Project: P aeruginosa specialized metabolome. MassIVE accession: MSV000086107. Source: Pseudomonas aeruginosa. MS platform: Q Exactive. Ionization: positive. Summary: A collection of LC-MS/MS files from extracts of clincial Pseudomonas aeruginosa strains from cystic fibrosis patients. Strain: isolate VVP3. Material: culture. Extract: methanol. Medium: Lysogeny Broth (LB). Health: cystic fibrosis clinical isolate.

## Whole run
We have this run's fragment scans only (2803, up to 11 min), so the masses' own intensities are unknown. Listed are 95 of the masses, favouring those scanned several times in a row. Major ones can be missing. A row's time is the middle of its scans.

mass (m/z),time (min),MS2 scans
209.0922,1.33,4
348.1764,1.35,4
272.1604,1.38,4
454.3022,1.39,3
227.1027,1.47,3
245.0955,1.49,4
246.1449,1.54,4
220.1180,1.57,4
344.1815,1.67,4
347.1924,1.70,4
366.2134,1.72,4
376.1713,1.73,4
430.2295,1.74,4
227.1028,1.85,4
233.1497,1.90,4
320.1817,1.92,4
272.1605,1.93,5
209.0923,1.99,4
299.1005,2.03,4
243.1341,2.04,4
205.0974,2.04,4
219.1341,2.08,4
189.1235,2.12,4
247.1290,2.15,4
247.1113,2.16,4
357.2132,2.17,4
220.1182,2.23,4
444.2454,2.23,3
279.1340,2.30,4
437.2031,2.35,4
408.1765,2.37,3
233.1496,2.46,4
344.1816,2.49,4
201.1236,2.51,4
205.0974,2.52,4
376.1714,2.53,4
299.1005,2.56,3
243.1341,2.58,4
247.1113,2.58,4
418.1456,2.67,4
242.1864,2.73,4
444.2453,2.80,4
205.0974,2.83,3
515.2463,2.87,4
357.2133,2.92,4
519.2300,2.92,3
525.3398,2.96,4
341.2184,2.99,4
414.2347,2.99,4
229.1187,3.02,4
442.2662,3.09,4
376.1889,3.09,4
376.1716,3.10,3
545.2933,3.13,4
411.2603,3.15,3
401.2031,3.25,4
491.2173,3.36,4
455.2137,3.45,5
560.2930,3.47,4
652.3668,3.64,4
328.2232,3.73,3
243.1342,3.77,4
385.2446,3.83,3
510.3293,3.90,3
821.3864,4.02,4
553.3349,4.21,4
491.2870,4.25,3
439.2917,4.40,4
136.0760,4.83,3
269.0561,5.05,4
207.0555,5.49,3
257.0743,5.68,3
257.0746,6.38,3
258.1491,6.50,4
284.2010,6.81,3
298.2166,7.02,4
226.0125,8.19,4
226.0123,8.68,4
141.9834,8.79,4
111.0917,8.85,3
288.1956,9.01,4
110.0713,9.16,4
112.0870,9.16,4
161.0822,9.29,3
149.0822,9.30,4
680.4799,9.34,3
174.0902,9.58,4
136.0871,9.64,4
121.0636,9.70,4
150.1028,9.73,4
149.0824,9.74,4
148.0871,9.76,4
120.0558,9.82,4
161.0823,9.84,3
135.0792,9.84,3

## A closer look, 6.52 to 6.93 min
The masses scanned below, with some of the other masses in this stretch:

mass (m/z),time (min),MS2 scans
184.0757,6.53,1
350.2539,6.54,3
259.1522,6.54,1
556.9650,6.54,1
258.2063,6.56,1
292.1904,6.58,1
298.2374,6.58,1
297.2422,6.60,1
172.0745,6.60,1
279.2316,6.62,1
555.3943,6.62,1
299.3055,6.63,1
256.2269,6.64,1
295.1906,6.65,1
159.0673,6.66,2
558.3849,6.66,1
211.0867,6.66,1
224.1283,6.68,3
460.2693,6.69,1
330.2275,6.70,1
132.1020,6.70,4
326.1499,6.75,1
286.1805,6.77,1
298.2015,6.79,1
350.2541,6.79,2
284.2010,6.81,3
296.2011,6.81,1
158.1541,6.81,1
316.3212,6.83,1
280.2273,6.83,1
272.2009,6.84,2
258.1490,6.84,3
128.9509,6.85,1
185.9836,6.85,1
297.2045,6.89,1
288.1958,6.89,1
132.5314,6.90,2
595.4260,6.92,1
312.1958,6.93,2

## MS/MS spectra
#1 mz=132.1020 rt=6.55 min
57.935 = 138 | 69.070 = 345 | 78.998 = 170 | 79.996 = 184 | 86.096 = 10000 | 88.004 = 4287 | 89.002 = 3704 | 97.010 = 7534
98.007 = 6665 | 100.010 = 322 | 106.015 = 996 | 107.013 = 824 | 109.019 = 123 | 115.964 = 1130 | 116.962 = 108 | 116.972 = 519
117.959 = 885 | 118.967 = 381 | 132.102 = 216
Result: Tentatively Leucine, CC(C)CC(N)C(=O)O or a related isomer (C6H13NO2, [M+H]+). Much of the strong signal is not assigned to this ion.

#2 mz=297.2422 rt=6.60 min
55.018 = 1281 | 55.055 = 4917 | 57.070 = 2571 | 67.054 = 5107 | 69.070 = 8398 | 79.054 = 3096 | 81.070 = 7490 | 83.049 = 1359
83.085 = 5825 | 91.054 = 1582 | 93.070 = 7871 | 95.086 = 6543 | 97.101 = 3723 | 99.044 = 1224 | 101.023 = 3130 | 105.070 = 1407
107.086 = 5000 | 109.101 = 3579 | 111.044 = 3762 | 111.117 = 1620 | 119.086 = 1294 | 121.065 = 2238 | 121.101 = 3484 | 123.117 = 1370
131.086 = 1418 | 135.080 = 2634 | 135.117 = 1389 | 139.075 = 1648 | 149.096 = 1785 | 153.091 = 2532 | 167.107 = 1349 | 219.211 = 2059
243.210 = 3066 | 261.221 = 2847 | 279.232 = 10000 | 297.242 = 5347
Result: The ion is C18H33O3+. Confidence 1.00.
Peaks: m/z 55.018 C3H3O+; m/z 55.055 C4H7+; m/z 57.070 C4H9+; m/z 67.054 C5H7+; m/z 69.070 C5H9+; m/z 79.054 C6H7+; m/z 81.070 C6H9+; m/z 83.049 C5H7O+; m/z 83.085 C6H11+; m/z 91.054 C7H7+; m/z 93.070 C7H9+; m/z 95.086 C7H11+; m/z 97.101 C7H13+; m/z 99.044 C5H7O2+; m/z 101.023 C4H5O3+; m/z 105.070 C8H9+; m/z 107.086 C8H11+; m/z 109.101 C8H13+; m/z 111.044 C6H7O2+; m/z 111.117 C8H15+; m/z 119.086 C9H11+; m/z 121.065 C8H9O+; m/z 121.101 C9H13+; m/z 123.117 C9H15+; m/z 131.086 C10H11+; m/z 135.080 C9H11O+; m/z 135.117 C10H15+; m/z 139.075 C8H11O2+; m/z 149.096 C10H13O+; m/z 153.091 C9H13O2+; m/z 167.107 C10H15O2+; m/z 219.211 C16H27+; m/z 243.210 C18H27+; m/z 261.221 C18H29O+; m/z 279.232 C18H31O2+; m/z 297.242 C18H33O3+ precursor

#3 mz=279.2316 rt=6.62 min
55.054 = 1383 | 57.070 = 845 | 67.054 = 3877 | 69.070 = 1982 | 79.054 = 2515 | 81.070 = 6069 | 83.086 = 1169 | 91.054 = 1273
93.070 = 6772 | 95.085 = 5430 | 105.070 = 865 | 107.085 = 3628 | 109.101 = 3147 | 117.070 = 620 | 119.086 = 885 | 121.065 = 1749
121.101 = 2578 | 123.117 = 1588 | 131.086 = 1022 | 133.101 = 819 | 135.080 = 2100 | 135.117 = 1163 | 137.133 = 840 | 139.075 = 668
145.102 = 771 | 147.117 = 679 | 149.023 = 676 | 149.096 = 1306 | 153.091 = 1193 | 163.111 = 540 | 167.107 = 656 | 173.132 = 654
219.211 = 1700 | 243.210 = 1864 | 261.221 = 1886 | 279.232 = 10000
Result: The ion is C18H31O2+. Confidence 1.00. Class: Fatty Acyls.
Peaks: m/z 55.054 C4H7+; m/z 57.070 C4H9+; m/z 67.054 C5H7+; m/z 69.070 C5H9+; m/z 79.054 C6H7+; m/z 81.070 C6H9+; m/z 83.086 C6H11+; m/z 91.054 C7H7+; m/z 93.070 C7H9+; m/z 95.085 C7H11+; m/z 105.070 C8H9+; m/z 107.085 C8H11+; m/z 109.101 C8H13+; m/z 117.070 C9H9+; m/z 119.086 C9H11+; m/z 121.065 C8H9O+; m/z 121.101 C9H13+; m/z 123.117 C9H15+; m/z 131.086 C10H11+; m/z 133.101 C10H13+; m/z 135.080 C9H11O+; m/z 135.117 C10H15+; m/z 137.133 C10H17+; m/z 139.075 C8H11O2+; m/z 145.102 C11H13+; m/z 147.117 C11H15+; m/z 149.096 C10H13O+; m/z 153.091 C9H13O2+; m/z 163.111 C11H15O+; m/z 167.107 C10H15O2+; m/z 219.211 C16H27+; m/z 243.210 C18H27+; m/z 261.221 C18H29O+; m/z 279.232 C18H31O2+ precursor

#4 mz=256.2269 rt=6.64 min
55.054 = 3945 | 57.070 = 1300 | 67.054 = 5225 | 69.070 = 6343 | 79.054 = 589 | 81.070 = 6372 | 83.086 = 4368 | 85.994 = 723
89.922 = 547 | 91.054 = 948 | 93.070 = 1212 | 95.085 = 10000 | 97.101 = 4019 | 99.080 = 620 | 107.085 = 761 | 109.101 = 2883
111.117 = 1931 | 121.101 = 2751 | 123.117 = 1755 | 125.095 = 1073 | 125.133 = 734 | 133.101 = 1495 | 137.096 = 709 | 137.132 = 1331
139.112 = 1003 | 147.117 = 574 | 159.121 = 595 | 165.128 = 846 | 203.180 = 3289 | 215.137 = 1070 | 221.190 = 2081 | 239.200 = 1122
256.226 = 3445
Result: C15H30NO2+; most likely C15H26O2 as [M+NH4]+. No structure assigned. Confidence 0.87.
Peaks: m/z 55.054 C4H7+; m/z 57.070 C4H9+; m/z 67.054 C5H7+; m/z 69.070 C5H9+; m/z 79.054 C6H7+; m/z 81.070 C6H9+; m/z 83.086 C6H11+; m/z 91.054 C7H7+; m/z 93.070 C7H9+; m/z 95.085 C7H11+; m/z 97.101 C7H13+; m/z 99.080 C6H11O+; m/z 107.085 C8H11+; m/z 109.101 C8H13+; m/z 111.117 C8H15+; m/z 121.101 C9H13+; m/z 123.117 C9H15+; m/z 125.095 C8H13O+; m/z 125.133 C9H17+; m/z 133.101 C10H13+; m/z 137.096 C9H13O+; m/z 137.132 C10H17+; m/z 139.112 C9H15O+; m/z 203.180 C15H23+; m/z 221.190 C15H25O+; m/z 239.200 C15H27O2+; m/z 256.226 C15H30NO2+ precursor

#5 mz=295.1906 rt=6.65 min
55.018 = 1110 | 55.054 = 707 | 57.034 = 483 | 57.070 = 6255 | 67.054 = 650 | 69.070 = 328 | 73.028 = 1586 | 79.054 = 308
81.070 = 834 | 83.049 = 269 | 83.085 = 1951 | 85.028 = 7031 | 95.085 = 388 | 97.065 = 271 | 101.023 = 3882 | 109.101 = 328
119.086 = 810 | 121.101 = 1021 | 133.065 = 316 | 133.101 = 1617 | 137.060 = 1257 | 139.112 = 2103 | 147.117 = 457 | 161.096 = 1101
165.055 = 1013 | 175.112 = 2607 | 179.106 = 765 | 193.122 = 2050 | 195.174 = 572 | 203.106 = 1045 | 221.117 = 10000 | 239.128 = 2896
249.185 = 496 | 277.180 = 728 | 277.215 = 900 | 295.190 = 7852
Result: C17H27O4+; most likely C17H26O4 as [M+H]+. No structure assigned. Confidence 0.87.
Peaks: m/z 55.018 C3H3O+; m/z 55.054 C4H7+; m/z 57.034 C3H5O+; m/z 57.070 C4H9+; m/z 67.054 C5H7+; m/z 73.028 C3H5O2+; m/z 81.070 C6H9+; m/z 83.085 C6H11+; m/z 85.028 C4H5O2+; m/z 101.023 C4H5O3+; m/z 119.086 C9H11+; m/z 121.101 C9H13+; m/z 133.101 C10H13+; m/z 137.060 C8H9O2+; m/z 139.112 C9H15O+; m/z 147.117 C11H15+; m/z 161.096 C11H13O+; m/z 165.055 C9H9O3+; m/z 175.112 C12H15O+; m/z 179.106 C11H15O2+; m/z 193.122 C12H17O2+; m/z 195.174 C13H23O+; m/z 221.117 C13H17O3+; m/z 239.128 C13H19O4+; m/z 249.185 C16H25O2+; m/z 277.180 C17H25O3+; m/z 295.190 C17H27O4+ precursor

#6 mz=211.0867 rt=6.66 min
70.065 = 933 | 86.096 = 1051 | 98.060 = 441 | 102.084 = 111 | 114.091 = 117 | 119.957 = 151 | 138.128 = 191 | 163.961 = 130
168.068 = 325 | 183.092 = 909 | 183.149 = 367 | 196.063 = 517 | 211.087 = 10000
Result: The ion is C13H11N2O+.

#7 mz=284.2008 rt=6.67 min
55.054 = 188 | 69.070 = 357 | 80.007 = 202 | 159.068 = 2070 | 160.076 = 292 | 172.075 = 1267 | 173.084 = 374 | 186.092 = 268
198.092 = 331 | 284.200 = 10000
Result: The ion is C19H26NO+. Confidence 0.99. Class: Quinolines and derivatives.
Peaks: m/z 55.054 C4H7+; m/z 69.070 C5H9+; m/z 159.068 C10H9NO+•; m/z 160.076 C10H10NO+; m/z 172.075 C11H10NO+; m/z 173.084 C11H11NO+•; m/z 186.092 C12H12NO+; m/z 198.092 C13H12NO+; m/z 284.200 C19H26NO+ precursor

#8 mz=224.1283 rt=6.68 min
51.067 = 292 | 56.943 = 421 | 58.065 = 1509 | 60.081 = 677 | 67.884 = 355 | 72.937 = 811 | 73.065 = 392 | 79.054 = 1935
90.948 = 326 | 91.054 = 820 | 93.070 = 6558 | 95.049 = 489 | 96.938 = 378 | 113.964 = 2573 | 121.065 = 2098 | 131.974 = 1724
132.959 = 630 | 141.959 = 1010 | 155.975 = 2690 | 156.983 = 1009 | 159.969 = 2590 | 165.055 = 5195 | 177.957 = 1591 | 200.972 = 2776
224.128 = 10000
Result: The ion is C12H18NO3+. Confidence 1.00.
Peaks: m/z 58.065 C3H8N+; m/z 60.081 C3H10N+; m/z 73.065 C4H9O+; m/z 79.054 C6H7+; m/z 91.054 C7H7+; m/z 93.070 C7H9+; m/z 95.049 C6H7O+; m/z 121.065 C8H9O+; m/z 165.055 C9H9O3+; m/z 224.128 C12H18NO3+ precursor

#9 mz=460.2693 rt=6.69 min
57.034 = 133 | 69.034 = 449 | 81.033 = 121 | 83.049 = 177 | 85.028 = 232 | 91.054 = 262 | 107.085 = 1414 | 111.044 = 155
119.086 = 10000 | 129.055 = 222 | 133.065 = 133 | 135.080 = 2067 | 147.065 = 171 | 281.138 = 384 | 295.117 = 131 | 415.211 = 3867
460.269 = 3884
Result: The ion is best explained as C26H38NO6+.
Peaks: m/z 69.034 C4H5O+; m/z 107.085 C8H11+; m/z 119.086 C9H11+; m/z 135.080 C9H11O+; m/z 415.211 C24H31O6+; m/z 460.269 C26H38NO6+ precursor

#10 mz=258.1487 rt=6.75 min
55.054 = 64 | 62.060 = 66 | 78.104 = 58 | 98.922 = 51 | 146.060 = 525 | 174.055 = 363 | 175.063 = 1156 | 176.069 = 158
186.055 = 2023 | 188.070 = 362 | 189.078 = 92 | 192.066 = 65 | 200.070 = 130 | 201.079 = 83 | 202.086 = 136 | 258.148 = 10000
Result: C16H20NO2+; most likely C16H19NO2 as [M+H]+. No structure assigned. Confidence 0.96. Class: Quinolines and derivatives.
Possible structures for C16H19NO2 [M+H]+ (probability): CCCCCC=Cc1[nH]c2ccccc2c(=O)c1O (in silico), p=0.11; 3-[(E)-hept-2-enyl]-1-hydroxyquinolin-4-one, CCCCC=CCc1cn(O)c2ccccc2c1=O, p=0.10; none of these, p=0.79
Peaks: m/z 146.060 C9H8NO+; m/z 174.055 C10H8NO2+; m/z 175.063 C10H9NO2+•; m/z 186.055 C11H8NO2+; m/z 188.070 C11H10NO2+; m/z 200.070 C12H10NO2+; m/z 202.086 C12H12NO2+; m/z 258.148 C16H20NO2+ precursor

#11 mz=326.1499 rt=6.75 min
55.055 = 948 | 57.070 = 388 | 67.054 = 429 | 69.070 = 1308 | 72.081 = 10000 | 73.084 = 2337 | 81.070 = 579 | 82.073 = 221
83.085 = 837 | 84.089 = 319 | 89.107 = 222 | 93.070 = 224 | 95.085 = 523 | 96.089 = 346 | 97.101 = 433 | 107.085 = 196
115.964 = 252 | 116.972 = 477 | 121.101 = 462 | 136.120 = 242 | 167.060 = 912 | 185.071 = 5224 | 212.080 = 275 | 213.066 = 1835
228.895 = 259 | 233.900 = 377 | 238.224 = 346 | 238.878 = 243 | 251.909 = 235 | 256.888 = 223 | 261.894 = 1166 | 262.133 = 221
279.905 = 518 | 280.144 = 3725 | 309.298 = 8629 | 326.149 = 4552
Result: C18H20N3O3+; most likely C18H19N3O3 as [M+H]+. No structure assigned. Confidence 0.98.
Possible structures for C18H19N3O3 [M+H]+ (probability): CCC(C)C(NC(=O)c1cc2c(cn1)[nH]c1ccccc12)C(=O)O, p=0.28; CC(C)CC(NC(=O)c1cc2c(cn1)[nH]c1ccccc12)C(=O)O, p=0.04; CCC(C)C(NC(=O)c1nccc2c1[nH]c1ccccc12)C(=O)O (in silico), p=0.03; none of these, p=0.65
Peaks: m/z 55.055 C4H7+; m/z 67.054 C5H7+; m/z 69.070 C5H9+; m/z 72.081 C4H10N+; m/z 81.070 C6H9+; m/z 83.085 C6H11+; m/z 95.085 C7H11+; m/z 97.101 C7H13+; m/z 121.101 C9H13+; m/z 167.060 C11H7N2+; m/z 185.071 C11H9N2O+; m/z 213.066 C12H9N2O2+; m/z 280.144 C17H18N3O+; m/z 326.149 C18H20N3O3+ precursor

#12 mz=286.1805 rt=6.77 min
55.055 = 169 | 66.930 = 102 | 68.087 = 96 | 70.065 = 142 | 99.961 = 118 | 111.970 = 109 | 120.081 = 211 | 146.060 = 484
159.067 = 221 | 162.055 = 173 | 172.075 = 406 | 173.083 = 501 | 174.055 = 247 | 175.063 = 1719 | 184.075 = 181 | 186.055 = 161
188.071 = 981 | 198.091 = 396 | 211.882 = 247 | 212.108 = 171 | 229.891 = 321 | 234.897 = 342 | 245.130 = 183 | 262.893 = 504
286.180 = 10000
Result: The ion is C18H24NO2+. Confidence 0.99. Class: Quinolines and derivatives.
Possible structures for C18H23NO2 [M+H]+ (probability): 1-hydroxy-2-(non-1-en-1-yl)quinolin-4-one, CCCCCCCC=Cc1cc(=O)c2ccccc2n1O, p=0.39; CCCCCCCC=Cc1[nH]c2ccccc2c(=O)c1O (in silico), p=0.04; none of these, p=0.57
Peaks: m/z 55.055 C4H7+; m/z 70.065 C4H8N+; m/z 120.081 C8H10N+; m/z 146.060 C9H8NO+; m/z 159.067 C10H9NO+•; m/z 162.055 C9H8NO2+; m/z 172.075 C11H10NO+; m/z 173.083 C11H11NO+•; m/z 174.055 C10H8NO2+; m/z 175.063 C10H9NO2+•; m/z 184.075 C12H10NO+; m/z 186.055 C11H8NO2+; m/z 188.071 C11H10NO2+; m/z 198.091 C13H12NO+; m/z 286.180 C18H24NO2+ precursor

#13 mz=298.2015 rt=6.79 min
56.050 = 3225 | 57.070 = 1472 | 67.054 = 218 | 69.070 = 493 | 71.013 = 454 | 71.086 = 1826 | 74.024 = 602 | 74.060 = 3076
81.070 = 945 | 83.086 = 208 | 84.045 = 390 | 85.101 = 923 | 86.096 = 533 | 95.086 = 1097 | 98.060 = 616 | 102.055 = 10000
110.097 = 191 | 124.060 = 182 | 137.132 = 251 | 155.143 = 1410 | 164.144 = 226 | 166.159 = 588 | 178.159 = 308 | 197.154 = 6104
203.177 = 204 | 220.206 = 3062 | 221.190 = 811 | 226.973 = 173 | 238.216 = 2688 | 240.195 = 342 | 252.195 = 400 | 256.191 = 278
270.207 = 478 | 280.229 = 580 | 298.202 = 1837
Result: [M+H]+ of 3-oxo-C12 homoserine lactone (C16H27NO4); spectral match. O=C1OCCC1NC(=O)CC(=O)CCCCCCCCC.
Peaks: m/z 56.050 C3H6N+; m/z 57.070 C4H9+ from *CCCC; m/z 67.054 C5H7+; m/z 69.070 C5H9+; m/z 71.013 C3H3O2+; m/z 71.086 C5H11+ from *CCCCC; m/z 74.024 C2H4NO2+; m/z 74.060 C3H8NO+; m/z 81.070 C6H9+; m/z 84.045 C4H6NO+; m/z 85.101 C6H13+ from *CCCCCC; m/z 95.086 C7H11+; m/z 98.060 C5H8NO+; m/z 102.055 C4H8NO2+ from *NC1CCOC1=O; m/z 137.132 C10H17+; m/z 155.143 C10H19O+ from *C(=O)CCCCCCCCC; m/z 197.154 C12H21O2+ from *C(=O)CC(=O)CCCCCCCCC; m/z 240.195 C14H26NO2+; m/z 252.195 C15H26NO2+; m/z 256.191 C14H26NO3+; m/z 270.207 C15H28NO3+; m/z 298.202 C16H28NO4+ precursor

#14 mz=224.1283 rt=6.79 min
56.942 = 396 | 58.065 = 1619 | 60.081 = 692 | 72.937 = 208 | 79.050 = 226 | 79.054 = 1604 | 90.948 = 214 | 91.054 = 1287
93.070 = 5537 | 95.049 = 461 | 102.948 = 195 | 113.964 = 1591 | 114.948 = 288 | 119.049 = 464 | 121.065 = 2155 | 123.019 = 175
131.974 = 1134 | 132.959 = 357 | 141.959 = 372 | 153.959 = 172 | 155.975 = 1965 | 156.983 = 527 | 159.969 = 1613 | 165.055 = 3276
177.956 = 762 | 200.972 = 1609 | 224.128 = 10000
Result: The ion is C12H18NO3+. Confidence 1.00.
Peaks: m/z 58.065 C3H8N+; m/z 60.081 C3H10N+; m/z 79.054 C6H7+; m/z 91.054 C7H7+; m/z 93.070 C7H9+; m/z 95.049 C6H7O+; m/z 119.049 C8H7O+; m/z 121.065 C8H9O+; m/z 165.055 C9H9O3+; m/z 224.128 C12H18NO3+ precursor

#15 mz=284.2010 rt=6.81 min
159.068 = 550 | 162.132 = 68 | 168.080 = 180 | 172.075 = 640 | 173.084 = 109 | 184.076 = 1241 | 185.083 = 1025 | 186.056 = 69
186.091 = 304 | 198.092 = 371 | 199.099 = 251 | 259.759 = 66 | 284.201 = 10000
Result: C19H26NO+ fits the precursor's mass; [M+H]+ of C19H25NO. Structure not assigned.
Peaks: m/z 159.068 C10H9NO+•; m/z 168.080 C12H10N+; m/z 172.075 C11H10NO+; m/z 184.076 C12H10NO+; m/z 185.083 C12H11NO+•; m/z 186.091 C12H12NO+; m/z 199.099 C13H13NO+•; m/z 284.201 C19H26NO+ precursor

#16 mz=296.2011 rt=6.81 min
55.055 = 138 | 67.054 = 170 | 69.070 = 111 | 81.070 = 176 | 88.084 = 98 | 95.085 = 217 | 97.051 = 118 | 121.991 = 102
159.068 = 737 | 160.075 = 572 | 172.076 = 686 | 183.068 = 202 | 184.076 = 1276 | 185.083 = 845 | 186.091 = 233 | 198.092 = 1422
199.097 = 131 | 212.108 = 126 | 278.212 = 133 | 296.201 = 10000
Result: Precursor ion composition C20H26NO+; no structure assigned.
Peaks: m/z 55.055 C4H7+; m/z 67.054 C5H7+; m/z 69.070 C5H9+; m/z 81.070 C6H9+; m/z 95.085 C7H11+; m/z 159.068 C10H9NO+•; m/z 160.075 C10H10NO+; m/z 172.076 C11H10NO+; m/z 183.068 C12H9NO+•; m/z 184.076 C12H10NO+; m/z 185.083 C12H11NO+•; m/z 186.091 C12H12NO+; m/z 198.092 C13H12NO+; m/z 212.108 C14H14NO+; m/z 296.201 C20H26NO+ precursor

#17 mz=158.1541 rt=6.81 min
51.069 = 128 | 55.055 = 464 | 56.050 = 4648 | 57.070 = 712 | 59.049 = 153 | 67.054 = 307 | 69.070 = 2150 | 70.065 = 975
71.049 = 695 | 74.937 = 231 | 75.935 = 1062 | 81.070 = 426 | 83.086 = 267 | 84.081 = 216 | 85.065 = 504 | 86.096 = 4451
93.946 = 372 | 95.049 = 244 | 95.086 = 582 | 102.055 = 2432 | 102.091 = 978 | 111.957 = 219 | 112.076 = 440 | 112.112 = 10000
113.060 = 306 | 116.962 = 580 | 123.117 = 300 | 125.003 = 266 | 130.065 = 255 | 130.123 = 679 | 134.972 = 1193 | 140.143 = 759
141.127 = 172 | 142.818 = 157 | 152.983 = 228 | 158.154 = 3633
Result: C9H20NO+; most likely C9H19NO as [M+H]+. No structure assigned. Confidence 0.85.
Peaks: m/z 55.055 C4H7+; m/z 56.050 C3H6N+; m/z 57.070 C4H9+; m/z 69.070 C5H9+; m/z 70.065 C4H8N+; m/z 71.049 C4H7O+; m/z 81.070 C6H9+; m/z 85.065 C5H9O+; m/z 86.096 C5H12N+; m/z 95.086 C7H11+; m/z 102.091 C5H12NO+; m/z 112.112 C7H14N+; m/z 130.123 C7H16NO+; m/z 140.143 C9H18N+; m/z 158.154 C9H20NO+ precursor

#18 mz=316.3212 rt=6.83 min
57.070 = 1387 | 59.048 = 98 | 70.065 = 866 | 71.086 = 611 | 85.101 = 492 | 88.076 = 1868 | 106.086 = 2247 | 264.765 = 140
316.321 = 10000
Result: The ion is C19H42NO2+. Confidence 1.00.
Peaks: m/z 57.070 C4H9+; m/z 59.048 C3H7O+; m/z 71.086 C5H11+; m/z 85.101 C6H13+; m/z 316.321 C19H42NO2+ precursor

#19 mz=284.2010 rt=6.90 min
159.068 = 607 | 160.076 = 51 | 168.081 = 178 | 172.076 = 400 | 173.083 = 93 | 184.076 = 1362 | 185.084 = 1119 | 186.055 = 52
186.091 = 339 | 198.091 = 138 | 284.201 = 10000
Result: Ion C19H26NO+; neutral C19H25NO, RDBE 8; structure open.
Peaks: m/z 159.068 C10H9NO+•; m/z 168.081 C12H10N+; m/z 172.076 C11H10NO+; m/z 184.076 C12H10NO+; m/z 185.084 C12H11NO+•; m/z 186.091 C12H12NO+; m/z 198.091 C13H12NO+; m/z 284.201 C19H26NO+ precursor

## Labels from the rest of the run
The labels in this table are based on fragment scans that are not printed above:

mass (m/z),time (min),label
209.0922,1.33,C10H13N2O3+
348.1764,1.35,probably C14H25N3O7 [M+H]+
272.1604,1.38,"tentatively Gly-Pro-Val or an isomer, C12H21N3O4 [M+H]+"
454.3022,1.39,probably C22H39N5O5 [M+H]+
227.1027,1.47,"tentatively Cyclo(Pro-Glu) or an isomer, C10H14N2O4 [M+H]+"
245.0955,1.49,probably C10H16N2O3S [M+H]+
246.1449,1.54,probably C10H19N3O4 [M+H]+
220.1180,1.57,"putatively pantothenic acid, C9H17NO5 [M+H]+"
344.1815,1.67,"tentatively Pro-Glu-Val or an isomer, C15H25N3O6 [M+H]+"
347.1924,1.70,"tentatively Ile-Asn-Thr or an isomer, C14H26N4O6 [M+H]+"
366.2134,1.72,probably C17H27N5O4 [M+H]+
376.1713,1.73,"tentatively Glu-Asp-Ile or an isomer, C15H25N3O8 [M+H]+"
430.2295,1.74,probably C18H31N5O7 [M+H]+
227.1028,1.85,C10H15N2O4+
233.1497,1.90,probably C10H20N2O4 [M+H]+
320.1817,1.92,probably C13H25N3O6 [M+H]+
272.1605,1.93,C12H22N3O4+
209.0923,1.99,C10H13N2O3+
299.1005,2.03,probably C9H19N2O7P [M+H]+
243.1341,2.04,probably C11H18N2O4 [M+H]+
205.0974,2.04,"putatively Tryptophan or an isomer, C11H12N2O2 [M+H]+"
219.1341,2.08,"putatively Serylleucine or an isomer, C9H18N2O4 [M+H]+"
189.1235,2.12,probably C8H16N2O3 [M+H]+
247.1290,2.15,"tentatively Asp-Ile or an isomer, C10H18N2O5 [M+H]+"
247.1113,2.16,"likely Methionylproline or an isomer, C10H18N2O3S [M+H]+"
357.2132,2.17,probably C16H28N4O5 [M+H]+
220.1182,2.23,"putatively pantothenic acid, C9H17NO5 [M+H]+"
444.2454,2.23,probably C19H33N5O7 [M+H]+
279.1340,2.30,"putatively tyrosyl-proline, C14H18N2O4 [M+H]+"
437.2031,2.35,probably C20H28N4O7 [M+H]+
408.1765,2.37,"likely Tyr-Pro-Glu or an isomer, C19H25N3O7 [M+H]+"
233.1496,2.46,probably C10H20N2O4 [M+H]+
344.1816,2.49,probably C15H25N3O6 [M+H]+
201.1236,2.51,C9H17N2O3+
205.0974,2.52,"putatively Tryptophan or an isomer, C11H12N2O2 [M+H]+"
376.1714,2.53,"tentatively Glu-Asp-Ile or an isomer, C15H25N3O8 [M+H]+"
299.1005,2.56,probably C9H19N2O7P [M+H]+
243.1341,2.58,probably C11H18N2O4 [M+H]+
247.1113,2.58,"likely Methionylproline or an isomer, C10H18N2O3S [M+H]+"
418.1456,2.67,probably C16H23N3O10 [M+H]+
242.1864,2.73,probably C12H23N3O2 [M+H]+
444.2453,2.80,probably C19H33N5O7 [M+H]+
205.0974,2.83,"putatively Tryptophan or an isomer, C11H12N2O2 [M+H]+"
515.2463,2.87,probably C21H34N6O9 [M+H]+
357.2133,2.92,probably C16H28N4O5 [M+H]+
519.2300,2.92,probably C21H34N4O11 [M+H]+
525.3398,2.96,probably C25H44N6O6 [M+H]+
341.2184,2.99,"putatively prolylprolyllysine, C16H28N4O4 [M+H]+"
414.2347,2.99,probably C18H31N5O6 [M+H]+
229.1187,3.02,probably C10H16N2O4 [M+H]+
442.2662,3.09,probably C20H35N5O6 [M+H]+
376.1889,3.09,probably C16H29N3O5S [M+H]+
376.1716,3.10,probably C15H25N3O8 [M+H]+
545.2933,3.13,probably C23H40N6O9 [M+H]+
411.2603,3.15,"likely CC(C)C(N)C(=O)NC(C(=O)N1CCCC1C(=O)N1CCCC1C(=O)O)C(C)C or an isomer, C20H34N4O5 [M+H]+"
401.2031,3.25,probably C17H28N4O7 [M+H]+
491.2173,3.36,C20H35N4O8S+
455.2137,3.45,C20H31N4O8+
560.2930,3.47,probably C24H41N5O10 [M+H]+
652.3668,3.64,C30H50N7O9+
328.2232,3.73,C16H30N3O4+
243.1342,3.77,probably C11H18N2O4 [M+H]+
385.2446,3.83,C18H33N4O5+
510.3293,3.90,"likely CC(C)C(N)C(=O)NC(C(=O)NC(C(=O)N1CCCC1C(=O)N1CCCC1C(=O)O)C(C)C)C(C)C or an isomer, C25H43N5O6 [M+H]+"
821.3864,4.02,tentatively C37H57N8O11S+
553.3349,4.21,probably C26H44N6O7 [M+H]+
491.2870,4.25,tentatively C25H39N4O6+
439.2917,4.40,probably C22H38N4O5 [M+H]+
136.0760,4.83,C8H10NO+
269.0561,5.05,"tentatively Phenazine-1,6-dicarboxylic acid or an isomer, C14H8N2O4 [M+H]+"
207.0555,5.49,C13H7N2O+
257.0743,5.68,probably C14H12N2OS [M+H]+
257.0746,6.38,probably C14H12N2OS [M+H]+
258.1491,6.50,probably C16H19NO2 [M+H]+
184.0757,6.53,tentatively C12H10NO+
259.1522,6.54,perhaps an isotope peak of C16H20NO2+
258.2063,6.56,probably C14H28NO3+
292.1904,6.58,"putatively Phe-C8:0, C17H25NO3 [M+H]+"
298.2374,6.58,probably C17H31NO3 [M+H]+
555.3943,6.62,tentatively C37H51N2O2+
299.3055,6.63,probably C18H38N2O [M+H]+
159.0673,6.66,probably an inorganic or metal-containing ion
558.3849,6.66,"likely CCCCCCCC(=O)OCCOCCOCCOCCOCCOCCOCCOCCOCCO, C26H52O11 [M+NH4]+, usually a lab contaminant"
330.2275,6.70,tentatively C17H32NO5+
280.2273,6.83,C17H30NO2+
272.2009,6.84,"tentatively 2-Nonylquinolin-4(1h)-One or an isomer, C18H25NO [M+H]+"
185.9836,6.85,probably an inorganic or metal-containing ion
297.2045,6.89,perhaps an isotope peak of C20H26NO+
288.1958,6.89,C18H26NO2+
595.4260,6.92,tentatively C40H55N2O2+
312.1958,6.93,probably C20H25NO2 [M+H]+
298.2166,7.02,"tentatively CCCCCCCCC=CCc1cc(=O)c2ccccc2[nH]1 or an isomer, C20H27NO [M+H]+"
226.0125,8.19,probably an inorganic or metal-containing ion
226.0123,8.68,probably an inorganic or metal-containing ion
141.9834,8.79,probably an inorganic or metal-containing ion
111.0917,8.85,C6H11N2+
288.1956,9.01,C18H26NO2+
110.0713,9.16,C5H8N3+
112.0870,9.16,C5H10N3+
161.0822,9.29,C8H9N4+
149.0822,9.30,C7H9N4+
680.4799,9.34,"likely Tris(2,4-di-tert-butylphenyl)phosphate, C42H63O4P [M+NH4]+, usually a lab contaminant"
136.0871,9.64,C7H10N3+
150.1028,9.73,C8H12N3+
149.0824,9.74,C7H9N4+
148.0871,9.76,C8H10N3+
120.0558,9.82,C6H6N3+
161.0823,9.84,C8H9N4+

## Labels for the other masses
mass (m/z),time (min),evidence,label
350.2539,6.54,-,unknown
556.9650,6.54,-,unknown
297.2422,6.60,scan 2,C18H33O3+
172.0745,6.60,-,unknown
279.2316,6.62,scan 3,C18H31O2+
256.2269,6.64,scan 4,probably C15H26O2 [M+NH4]+
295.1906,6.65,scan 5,probably C17H26O4 [M+H]+
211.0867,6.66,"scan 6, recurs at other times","probably C13H11N2O+ (perhaps background, or a peak's tail)"
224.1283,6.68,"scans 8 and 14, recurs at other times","C12H18NO3+ (perhaps background, or a peak's tail)"
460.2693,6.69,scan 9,C26H38NO6+
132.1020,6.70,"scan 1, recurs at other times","tentatively Leucine or an isomer, C6H13NO2 [M+H]+ (the spectrum may be mixed) (perhaps background, or a peak's tail)"
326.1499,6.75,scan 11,probably C18H19N3O3 [M+H]+
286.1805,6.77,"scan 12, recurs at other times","C18H24NO2+ (perhaps background, or a peak's tail)"
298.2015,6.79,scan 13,"putatively 3-oxo-C12 homoserine lactone, C16H27NO4 [M+H]+"
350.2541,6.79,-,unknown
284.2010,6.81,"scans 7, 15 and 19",probably C19H25NO [M+H]+
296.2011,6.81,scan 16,C20H26NO+
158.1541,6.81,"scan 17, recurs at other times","probably C9H19NO [M+H]+ (perhaps background, or a peak's tail)"
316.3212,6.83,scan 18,C19H42NO2+
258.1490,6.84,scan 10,probably C16H19NO2 [M+H]+
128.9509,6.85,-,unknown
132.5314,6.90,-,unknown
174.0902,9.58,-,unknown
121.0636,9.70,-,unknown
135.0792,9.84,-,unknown